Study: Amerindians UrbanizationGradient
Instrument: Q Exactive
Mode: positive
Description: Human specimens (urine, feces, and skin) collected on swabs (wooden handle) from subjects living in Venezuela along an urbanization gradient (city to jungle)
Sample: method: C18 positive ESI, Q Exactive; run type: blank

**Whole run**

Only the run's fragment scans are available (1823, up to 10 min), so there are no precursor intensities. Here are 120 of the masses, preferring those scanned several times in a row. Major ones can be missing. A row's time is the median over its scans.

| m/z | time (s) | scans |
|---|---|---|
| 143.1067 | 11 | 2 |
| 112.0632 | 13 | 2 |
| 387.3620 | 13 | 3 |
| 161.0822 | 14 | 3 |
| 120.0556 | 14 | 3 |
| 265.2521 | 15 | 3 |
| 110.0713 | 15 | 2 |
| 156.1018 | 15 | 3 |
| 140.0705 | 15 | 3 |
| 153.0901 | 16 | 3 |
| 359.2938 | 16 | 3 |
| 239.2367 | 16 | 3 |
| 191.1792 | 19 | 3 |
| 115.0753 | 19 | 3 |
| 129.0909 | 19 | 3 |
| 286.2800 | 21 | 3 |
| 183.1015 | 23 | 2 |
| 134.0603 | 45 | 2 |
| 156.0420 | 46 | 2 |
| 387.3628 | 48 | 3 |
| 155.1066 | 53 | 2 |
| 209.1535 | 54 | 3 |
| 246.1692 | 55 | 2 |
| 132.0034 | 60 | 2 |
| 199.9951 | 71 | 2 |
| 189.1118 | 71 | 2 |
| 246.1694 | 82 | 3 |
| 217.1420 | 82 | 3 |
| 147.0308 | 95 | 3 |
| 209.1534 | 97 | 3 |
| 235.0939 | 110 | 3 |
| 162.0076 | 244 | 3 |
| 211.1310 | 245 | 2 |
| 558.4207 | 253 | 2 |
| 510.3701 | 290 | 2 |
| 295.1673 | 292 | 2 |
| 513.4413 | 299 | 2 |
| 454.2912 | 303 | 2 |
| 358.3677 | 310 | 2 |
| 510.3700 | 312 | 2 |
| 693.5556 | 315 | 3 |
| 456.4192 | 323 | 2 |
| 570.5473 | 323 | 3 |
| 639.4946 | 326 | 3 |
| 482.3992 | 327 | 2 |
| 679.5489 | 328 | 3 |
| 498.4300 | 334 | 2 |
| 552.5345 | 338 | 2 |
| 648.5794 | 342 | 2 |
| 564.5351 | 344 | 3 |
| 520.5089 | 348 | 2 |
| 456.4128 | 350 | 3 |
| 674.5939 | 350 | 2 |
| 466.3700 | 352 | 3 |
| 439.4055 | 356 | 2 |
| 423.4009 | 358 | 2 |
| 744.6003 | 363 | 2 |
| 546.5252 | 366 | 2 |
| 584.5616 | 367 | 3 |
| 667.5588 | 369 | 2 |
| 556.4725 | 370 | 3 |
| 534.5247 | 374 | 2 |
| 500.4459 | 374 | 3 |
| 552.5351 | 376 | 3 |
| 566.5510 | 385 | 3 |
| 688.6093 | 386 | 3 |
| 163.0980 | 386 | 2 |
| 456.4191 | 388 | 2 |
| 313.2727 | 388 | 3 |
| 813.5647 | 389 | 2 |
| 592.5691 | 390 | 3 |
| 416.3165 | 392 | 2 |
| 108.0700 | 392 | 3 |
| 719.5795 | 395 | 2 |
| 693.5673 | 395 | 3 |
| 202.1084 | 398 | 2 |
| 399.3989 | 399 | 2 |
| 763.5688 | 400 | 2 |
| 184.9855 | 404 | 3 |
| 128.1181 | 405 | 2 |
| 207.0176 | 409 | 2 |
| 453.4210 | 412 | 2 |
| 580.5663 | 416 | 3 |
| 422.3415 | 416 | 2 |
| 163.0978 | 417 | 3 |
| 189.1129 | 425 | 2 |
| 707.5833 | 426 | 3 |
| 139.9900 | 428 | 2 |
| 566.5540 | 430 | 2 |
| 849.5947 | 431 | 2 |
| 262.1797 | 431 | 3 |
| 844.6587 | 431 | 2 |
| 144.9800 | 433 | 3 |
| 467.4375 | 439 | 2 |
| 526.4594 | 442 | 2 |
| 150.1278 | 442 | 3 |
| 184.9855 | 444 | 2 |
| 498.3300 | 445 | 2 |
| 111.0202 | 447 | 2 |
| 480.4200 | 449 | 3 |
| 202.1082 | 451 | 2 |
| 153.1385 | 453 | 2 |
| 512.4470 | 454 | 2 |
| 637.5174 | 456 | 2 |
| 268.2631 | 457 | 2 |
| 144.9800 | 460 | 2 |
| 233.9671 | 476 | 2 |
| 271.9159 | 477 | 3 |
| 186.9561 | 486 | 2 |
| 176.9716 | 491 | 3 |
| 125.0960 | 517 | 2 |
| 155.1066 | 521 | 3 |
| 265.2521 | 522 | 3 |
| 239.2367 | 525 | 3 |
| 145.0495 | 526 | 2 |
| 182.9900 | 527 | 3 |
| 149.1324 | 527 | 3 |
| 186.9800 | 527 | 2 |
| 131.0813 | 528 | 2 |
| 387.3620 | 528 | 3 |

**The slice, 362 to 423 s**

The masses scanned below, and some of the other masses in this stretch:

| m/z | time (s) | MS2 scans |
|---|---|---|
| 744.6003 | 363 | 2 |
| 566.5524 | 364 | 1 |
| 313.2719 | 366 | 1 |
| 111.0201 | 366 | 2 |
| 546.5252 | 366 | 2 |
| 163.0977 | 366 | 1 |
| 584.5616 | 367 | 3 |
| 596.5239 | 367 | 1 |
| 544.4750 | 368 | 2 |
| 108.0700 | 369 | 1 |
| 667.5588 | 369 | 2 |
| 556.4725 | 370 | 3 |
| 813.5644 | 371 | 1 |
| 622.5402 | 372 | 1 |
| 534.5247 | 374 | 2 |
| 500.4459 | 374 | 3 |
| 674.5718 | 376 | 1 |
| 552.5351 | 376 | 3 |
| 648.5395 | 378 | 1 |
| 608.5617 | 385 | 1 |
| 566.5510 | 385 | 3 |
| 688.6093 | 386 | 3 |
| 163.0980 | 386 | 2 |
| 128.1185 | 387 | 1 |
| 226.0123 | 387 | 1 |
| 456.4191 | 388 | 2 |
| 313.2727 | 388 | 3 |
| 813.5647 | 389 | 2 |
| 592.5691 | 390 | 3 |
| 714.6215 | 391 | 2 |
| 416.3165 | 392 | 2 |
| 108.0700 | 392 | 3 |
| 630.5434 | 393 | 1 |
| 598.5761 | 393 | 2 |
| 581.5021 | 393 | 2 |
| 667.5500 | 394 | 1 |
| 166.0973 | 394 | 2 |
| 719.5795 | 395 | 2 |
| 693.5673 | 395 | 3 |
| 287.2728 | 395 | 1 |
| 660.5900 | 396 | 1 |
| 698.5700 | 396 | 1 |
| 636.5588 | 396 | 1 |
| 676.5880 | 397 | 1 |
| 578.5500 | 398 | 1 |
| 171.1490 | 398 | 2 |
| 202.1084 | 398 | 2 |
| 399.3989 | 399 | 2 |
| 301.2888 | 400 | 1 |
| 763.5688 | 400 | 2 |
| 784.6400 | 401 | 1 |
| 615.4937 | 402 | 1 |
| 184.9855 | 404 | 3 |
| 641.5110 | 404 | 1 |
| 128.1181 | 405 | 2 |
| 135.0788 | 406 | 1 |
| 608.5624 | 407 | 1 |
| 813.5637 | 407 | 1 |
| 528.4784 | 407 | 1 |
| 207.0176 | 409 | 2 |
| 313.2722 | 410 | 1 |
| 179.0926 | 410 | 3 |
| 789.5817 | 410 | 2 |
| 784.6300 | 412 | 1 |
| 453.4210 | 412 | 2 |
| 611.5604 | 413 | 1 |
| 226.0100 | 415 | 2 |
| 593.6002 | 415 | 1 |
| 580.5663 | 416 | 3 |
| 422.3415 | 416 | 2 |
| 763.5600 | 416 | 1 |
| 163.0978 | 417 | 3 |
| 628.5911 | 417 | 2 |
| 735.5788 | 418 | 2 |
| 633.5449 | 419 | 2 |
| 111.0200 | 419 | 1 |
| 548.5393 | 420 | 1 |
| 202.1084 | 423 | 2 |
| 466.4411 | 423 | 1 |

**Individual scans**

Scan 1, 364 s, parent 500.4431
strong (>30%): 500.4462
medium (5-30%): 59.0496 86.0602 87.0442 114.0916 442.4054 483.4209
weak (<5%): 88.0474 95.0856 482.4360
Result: C33H58NO2+; most likely C33H57NO2 as [M+H]+. No structure assigned. A better scan would help confirm this. (p = 0.73)

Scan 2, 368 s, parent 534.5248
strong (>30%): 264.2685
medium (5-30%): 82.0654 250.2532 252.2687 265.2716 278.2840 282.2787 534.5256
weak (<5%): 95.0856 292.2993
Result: Level 3: Cer 18:1;O2/17:0 | C35H69NO3 | [M+H-H2O]+.

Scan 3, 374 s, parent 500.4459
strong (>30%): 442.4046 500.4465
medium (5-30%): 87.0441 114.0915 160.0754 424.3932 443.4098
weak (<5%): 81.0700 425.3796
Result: C33H58NO2+; most likely C33H57NO2 as [M+H]+. No structure assigned. (p = 0.81) Likely class: Steroids and steroid derivatives.

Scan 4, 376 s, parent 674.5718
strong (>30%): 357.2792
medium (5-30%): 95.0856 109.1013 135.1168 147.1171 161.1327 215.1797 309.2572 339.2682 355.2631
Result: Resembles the [M+NH4]+ spectrum of *OC1CCC2(C)C(CCC3C2CC(=O)C2(C)C(C(C)CCC(=O)O)CCC32)C1 with * = one 18:1 acyl chain (m/z 672.5562); the precursor differs by +H2. Ion C42H76NO5+, neutral C42H72O5. The scaffold is a hypothesis.

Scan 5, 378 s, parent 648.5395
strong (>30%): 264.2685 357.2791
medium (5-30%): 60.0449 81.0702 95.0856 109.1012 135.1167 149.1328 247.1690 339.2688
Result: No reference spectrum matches. No formula scored well. Fragments with one fitting formula: 135.1167 C10H15+, 109.1012 C8H13+, 95.0856 C7H11+, 81.0702 C6H9+, 60.0449 C2H6NO+.

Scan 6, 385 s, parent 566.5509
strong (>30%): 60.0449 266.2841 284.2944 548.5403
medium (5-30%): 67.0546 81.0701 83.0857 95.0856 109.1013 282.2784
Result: C36H72NO3+; most likely C36H71NO3 as [M+H]+. No structure assigned. (p = 0.99) Likely class: Sphingolipids.

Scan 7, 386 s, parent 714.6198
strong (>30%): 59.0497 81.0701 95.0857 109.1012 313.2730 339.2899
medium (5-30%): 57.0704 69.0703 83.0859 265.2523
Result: [M+NH4]+ of C42H80O7; a weak lead is CCCCCCCCC=CCCCCCCCC(=O)OCC(COC(=O)CCCCCCCCCCCCCCCCC)OCC(O)CO or something close to it. (p = 0.51)

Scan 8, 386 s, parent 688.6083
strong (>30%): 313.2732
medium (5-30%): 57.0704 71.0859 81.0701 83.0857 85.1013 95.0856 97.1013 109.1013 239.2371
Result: C40H82NO7+; most likely C40H78O7 as [M+NH4]+. No structure assigned. (p = 0.91). Likely class: Glycerolipids.
Structure candidates for C40H78O7 [M+NH4]+, most likely first: CCCCCCCCCCCCCCCCCC(=O)OCC(O)COCC(O)COC(=O)CCCCCCCCCCCCCCC (in silico) (6%) | CCCCCCCCCCCCCCCCCC(=O)OCC(COC(=O)CCCCCCCCCCCCCCC)OCC(O)CO (4%) | CCCCCCCCCCCCCCCCCC(=O)OCC(CO)OC(CO)COC(=O)CCCCCCCCCCCCCCC (4%) | other (86%)

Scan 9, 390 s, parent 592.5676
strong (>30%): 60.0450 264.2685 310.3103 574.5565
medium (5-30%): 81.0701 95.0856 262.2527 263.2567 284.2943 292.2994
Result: Level 3: Cer 38:2;O2 | C38H73NO3 | [M+H]+.

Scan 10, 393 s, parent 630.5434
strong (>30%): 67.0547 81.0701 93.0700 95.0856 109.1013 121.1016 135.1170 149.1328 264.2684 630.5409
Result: Composition C40H72NO4+; not identified further. (p = 0.91)

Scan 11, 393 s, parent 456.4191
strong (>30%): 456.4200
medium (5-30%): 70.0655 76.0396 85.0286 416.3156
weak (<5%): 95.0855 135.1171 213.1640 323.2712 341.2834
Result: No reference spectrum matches. No formula scored well. Fragments with one fitting formula: 135.1171 C10H15+, 95.0855 C7H11+, 85.0286 C4H5O2+, 76.0396 C2H6NO2+, 70.0655 C4H8N+. Often a marker: 70.0655 (proline immonium); isomers are possible.

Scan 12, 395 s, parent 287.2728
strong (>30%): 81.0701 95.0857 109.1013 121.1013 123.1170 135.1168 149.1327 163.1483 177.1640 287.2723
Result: Composition C21H35+; not identified further. (p = 1.00)

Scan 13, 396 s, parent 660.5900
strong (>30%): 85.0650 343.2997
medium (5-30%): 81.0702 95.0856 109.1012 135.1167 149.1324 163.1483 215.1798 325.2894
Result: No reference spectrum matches. Candidate ion formulas, none certain: C42H78NO4+, score 0.68. The first would be C42H74O4 as [M+NH4]+. Fragments with one fitting formula: 163.1483 C12H19+, 135.1167 C10H15+, 109.1012 C8H13+, 95.0856 C7H11+, 81.0702 C6H9+.

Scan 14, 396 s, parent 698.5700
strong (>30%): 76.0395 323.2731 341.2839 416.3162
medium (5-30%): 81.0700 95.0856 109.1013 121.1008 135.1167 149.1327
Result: C44H76NO5+; most likely C44H75NO5 as [M+H]+. No structure assigned. (p = 0.94). Likely class: Steroids and steroid derivatives.
Structure candidates for C44H75NO5 [M+H]+, most likely first: CCCCCCCCC=CCCCCCCCC(=O)OC1CCC2(C)C(CCC3C2CCC2(C)C(C(C)CCC(=O)NCC(=O)O)CCC32)C1 (50%) | other (50%)

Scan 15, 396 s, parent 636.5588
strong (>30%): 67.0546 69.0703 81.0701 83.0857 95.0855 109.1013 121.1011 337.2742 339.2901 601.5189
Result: [M+NH4]+ of DG 18:1_18:2, C39H70O5 (rule-based lipid annotation).

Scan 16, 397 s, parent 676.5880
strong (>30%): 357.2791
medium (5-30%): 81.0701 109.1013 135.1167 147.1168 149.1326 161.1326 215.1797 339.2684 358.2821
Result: C42H78NO5+; most likely C42H74O5 as [M+NH4]+. No structure assigned. (p = 0.95). Likely class: Steroids and steroid derivatives.
Structure candidates for C42H74O5 [M+NH4]+, most likely first: CCCCCCCCCCCCCCCCCC(=O)OC1CCC2(C)C(C1)CC(O)C1C2CCC2(C)C(C(C)CCC(=O)O)CCC12 (in silico) (7%) | CCCCCCCCCCCCCCCCCC(=O)OC1CCC2(C)C(CCC3C2CC(O)C2(C)C(C(C)CCC(=O)O)CCC32)C1 (4%) | CCCCCCCCCCCCCCCC(=O)OC1CCC2(C)C(CCC3C2CC(O)C2(C)C(C(C)CCC(=O)OCC)CCC32)C1 (in silico) (3%) | other (86%)

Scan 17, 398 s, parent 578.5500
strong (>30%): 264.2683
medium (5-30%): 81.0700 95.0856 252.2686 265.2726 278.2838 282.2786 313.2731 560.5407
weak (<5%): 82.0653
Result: Lipid: Cer 18:1;O2/19:1 (C37H71NO3, [M+H]+).

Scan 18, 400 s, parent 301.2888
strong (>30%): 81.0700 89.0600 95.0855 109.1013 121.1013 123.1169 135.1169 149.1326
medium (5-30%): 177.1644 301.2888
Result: Composition C22H37+; not identified further. (p = 1.00)

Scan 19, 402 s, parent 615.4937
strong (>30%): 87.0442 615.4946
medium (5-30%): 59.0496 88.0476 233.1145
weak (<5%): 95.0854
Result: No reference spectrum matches. Candidate ion formulas, none certain: C34H67N2O7+, score 0.43. Fragments with one fitting formula: 87.0442 C4H7O2+, 59.0496 C3H7O+.

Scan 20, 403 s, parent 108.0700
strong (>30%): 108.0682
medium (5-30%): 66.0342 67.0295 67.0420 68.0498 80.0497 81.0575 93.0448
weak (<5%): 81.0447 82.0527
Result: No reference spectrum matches. No formula scored well. Fragments with one fitting formula: 93.0448 C5H5N2+, 80.0497 C5H6N+, 68.0498 C4H6N+, 67.0295 C3H3N2+, 66.0342 C4H4N+.

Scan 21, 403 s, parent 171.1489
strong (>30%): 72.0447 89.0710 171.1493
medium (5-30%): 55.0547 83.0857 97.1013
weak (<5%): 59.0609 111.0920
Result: C9H19N2O+; most likely C9H18N2O as [M+H]+. No structure assigned. (p = 0.89).
Structure candidates for C9H18N2O [M+H]+, most likely first: 3-Cyclohexyl-1,1-dimethylurea, CN(C)C(=O)NC1CCCCC1 (28%) | other (72%)

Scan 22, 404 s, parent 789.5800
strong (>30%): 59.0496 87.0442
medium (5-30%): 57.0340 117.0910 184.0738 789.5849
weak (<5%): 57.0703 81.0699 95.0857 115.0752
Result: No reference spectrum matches. No formula scored well. Fragments with one fitting formula: 87.0442 C4H7O2+, 59.0496 C3H7O+, 57.0340 C3H5O+.

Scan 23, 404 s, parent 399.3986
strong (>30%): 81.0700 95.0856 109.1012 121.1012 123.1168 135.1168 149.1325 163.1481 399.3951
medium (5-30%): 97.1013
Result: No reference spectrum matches. Candidate ion formulas, none certain: C29H51+, score 0.83. Fragments with one fitting formula: 149.1325 C11H17+, 135.1168 C10H15+, 109.1012 C8H13+, 95.0856 C7H11+, 81.0700 C6H9+.

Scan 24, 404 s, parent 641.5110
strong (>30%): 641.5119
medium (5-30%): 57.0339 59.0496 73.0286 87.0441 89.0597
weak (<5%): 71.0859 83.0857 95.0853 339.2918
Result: C36H69N2O7+; most likely C36H68N2O7 as [M+H]+. No structure assigned. A better scan would help confirm this. (p = 0.80)

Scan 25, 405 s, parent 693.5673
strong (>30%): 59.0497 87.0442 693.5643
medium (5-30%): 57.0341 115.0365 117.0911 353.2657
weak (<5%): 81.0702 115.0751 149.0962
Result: Ion formula probably C40H78NaO7+. (p = 0.78)

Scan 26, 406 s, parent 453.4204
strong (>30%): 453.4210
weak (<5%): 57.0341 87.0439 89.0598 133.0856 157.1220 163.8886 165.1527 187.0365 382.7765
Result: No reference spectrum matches. No formula scored well. Fragments with one fitting formula: 89.0598 C4H9O2+, 87.0439 C4H7O2+, 57.0341 C3H5O+. Often a marker: 89.0598 (polyethylene glycol unit); isomers are possible.

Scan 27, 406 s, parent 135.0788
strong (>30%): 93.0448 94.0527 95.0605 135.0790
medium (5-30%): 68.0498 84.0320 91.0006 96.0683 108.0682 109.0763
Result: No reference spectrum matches. No formula scored well. Precursor loses HCN to 108.0682. Fragments with one fitting formula: 95.0605 C5H7N2+, 93.0448 C5H5N2+, 68.0498 C4H6N+.

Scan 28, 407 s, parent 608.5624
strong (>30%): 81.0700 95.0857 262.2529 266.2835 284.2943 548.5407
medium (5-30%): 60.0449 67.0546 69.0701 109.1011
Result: C38H74NO4+; most likely C38H73NO4 as [M+H]+. No structure assigned. (p = 0.73)

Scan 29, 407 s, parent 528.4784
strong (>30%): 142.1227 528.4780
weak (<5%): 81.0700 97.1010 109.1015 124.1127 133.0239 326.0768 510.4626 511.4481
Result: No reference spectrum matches. Candidate ion formulas, none certain: C35H62NO2+, score 0.65. Fragments with one fitting formula: 109.1015 C8H13+, 97.1010 C7H13+, 81.0700 C6H9+.

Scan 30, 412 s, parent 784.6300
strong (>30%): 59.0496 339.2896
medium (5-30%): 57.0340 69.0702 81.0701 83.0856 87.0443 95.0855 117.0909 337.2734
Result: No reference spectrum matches. No formula scored well. Fragments with one fitting formula: 95.0855 C7H11+, 83.0856 C6H11+, 69.0702 C5H9+, 59.0496 C3H7O+, 57.0340 C3H5O+.

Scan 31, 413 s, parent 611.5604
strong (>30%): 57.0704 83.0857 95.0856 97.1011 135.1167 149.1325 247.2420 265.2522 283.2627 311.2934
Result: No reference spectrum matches. Candidate ion formulas, none certain: C38H75O5+, score 0.87. The first would be C38H74O5 as [M+H]+. Fragments with one fitting formula: 149.1325 C11H17+, 135.1167 C10H15+, 97.1011 C7H13+, 95.0856 C7H11+, 57.0704 C4H9+.

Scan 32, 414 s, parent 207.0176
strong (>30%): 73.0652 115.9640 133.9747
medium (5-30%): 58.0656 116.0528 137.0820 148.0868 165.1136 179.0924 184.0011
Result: Likely inorganic or metal-containing ion. A better scan would help confirm this. (p = 0.78)

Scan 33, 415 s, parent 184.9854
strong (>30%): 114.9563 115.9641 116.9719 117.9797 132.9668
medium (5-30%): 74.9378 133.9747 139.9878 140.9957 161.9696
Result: Likely inorganic or metal-containing ion. (p = 0.80)

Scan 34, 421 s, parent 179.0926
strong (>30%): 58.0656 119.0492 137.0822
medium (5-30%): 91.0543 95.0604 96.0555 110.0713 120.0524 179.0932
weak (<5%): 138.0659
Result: Composition C8H11N4O+; not identified further. (p = 0.99)

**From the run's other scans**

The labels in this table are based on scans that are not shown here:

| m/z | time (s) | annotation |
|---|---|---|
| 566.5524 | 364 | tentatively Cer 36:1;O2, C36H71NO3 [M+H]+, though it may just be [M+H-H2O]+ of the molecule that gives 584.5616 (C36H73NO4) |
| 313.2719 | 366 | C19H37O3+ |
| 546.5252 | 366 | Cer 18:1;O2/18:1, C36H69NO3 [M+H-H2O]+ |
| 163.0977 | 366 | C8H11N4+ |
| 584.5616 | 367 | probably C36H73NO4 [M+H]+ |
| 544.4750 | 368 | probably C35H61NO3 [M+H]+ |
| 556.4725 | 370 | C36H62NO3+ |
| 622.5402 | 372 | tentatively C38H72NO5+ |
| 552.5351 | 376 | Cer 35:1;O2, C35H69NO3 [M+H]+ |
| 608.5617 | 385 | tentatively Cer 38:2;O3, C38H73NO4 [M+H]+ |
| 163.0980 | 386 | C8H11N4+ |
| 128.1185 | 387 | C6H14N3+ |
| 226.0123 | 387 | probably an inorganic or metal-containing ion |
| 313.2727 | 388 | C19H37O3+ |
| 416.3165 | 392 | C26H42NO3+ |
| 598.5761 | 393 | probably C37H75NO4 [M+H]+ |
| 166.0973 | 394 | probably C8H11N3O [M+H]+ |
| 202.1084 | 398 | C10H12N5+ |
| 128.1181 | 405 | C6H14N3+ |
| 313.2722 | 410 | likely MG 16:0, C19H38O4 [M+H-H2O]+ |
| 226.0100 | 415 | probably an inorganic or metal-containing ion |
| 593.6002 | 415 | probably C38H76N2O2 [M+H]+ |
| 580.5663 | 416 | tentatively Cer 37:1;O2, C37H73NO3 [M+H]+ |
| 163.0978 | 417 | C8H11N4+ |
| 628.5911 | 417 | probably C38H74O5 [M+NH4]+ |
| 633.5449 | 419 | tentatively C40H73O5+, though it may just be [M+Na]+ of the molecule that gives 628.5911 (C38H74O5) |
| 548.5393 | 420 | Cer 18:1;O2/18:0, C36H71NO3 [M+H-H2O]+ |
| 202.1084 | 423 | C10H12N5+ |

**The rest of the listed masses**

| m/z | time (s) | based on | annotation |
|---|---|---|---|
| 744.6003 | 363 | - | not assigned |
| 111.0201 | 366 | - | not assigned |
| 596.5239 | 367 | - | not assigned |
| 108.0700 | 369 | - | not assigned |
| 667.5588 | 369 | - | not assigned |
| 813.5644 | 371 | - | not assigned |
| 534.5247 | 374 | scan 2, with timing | probably [M+H-H2O]+ of the molecule that gives 552.5351 (Cer 35:1;O2) |
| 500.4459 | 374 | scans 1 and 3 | probably C33H57NO2 [M+H]+ |
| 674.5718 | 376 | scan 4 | probably C42H72O5 [M+NH4]+ |
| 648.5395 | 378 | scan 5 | not assigned |
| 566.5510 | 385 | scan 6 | probably C36H71NO3 [M+H]+ |
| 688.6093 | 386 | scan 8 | probably C40H78O7 [M+NH4]+ |
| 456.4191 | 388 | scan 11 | not assigned |
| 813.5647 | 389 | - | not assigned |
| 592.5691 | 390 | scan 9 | Cer 38:2;O2, C38H73NO3 [M+H]+ |
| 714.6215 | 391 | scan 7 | tentatively CCCCCCCCC=CCCCCCCCC(=O)OCC(COC(=O)CCCCCCCCCCCCCCCCC)OCC(O)CO or an isomer, C42H80O7 [M+NH4]+ |
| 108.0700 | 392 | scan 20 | not assigned |
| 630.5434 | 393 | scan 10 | C40H72NO4+ |
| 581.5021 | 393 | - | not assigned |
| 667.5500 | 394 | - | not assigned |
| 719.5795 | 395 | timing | probably [M+Na]+ of the molecule that gives 714.6215 (C42H80O7) |
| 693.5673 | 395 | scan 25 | tentatively C40H78NaO7+ |
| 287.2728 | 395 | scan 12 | C21H35+ |
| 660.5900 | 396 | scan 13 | not assigned |
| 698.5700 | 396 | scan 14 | probably C44H75NO5 [M+H]+ |
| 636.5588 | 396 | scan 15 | DG 18:1_18:2, C39H70O5 [M+NH4]+ |
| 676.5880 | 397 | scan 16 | probably C42H74O5 [M+NH4]+ |
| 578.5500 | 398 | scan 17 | Cer 18:1;O2/19:1, C37H71NO3 [M+H]+ |
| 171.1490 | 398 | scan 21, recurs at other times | probably C9H18N2O [M+H]+ (perhaps background, or a peak's tail) |
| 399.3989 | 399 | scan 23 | not assigned |
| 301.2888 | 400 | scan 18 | C22H37+ |
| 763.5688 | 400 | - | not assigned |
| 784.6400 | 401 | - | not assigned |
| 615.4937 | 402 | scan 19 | not assigned |
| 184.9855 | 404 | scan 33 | probably an inorganic or metal-containing ion |
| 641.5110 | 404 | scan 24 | probably C36H68N2O7 [M+H]+ |
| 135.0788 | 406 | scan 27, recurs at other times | not assigned (perhaps background, or a peak's tail) |
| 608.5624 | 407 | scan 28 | probably C38H73NO4 [M+H]+ |
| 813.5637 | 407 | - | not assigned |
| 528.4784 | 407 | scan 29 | not assigned |
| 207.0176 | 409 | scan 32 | probably an inorganic or metal-containing ion |
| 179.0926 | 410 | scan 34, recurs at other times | C8H11N4O+ (perhaps background, or a peak's tail) |
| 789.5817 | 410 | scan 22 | not assigned |
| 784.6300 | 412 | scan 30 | not assigned |
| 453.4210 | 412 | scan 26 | not assigned |
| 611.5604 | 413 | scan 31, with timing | probably [M+H]+ of the molecule that gives 628.5911 (C38H74O5) |
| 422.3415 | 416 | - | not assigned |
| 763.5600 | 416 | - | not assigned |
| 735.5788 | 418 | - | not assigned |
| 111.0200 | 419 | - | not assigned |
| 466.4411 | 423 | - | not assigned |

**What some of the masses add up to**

- At 376 s, 2 masses probably come from one molecule, Cer 35:1;O2 (C35H69NO3): 552.5351 [M+H]+ and 534.5247 [M+H-H2O]+.
- At 391 s, 2 masses probably come from one molecule, tentatively CCCCCCCCC=CCCCCCCCC(=O)OCC(COC(=O)CCCCCCCCCCCCCCCCC)OCC(O)CO or an isomer (C42H80O7): 714.6215 [M+NH4]+ and 719.5795 [M+Na]+.
- At 417 s, 2 masses probably come from one molecule, C38H74O5: 628.5911 [M+NH4]+ and 611.5604 [M+H]+.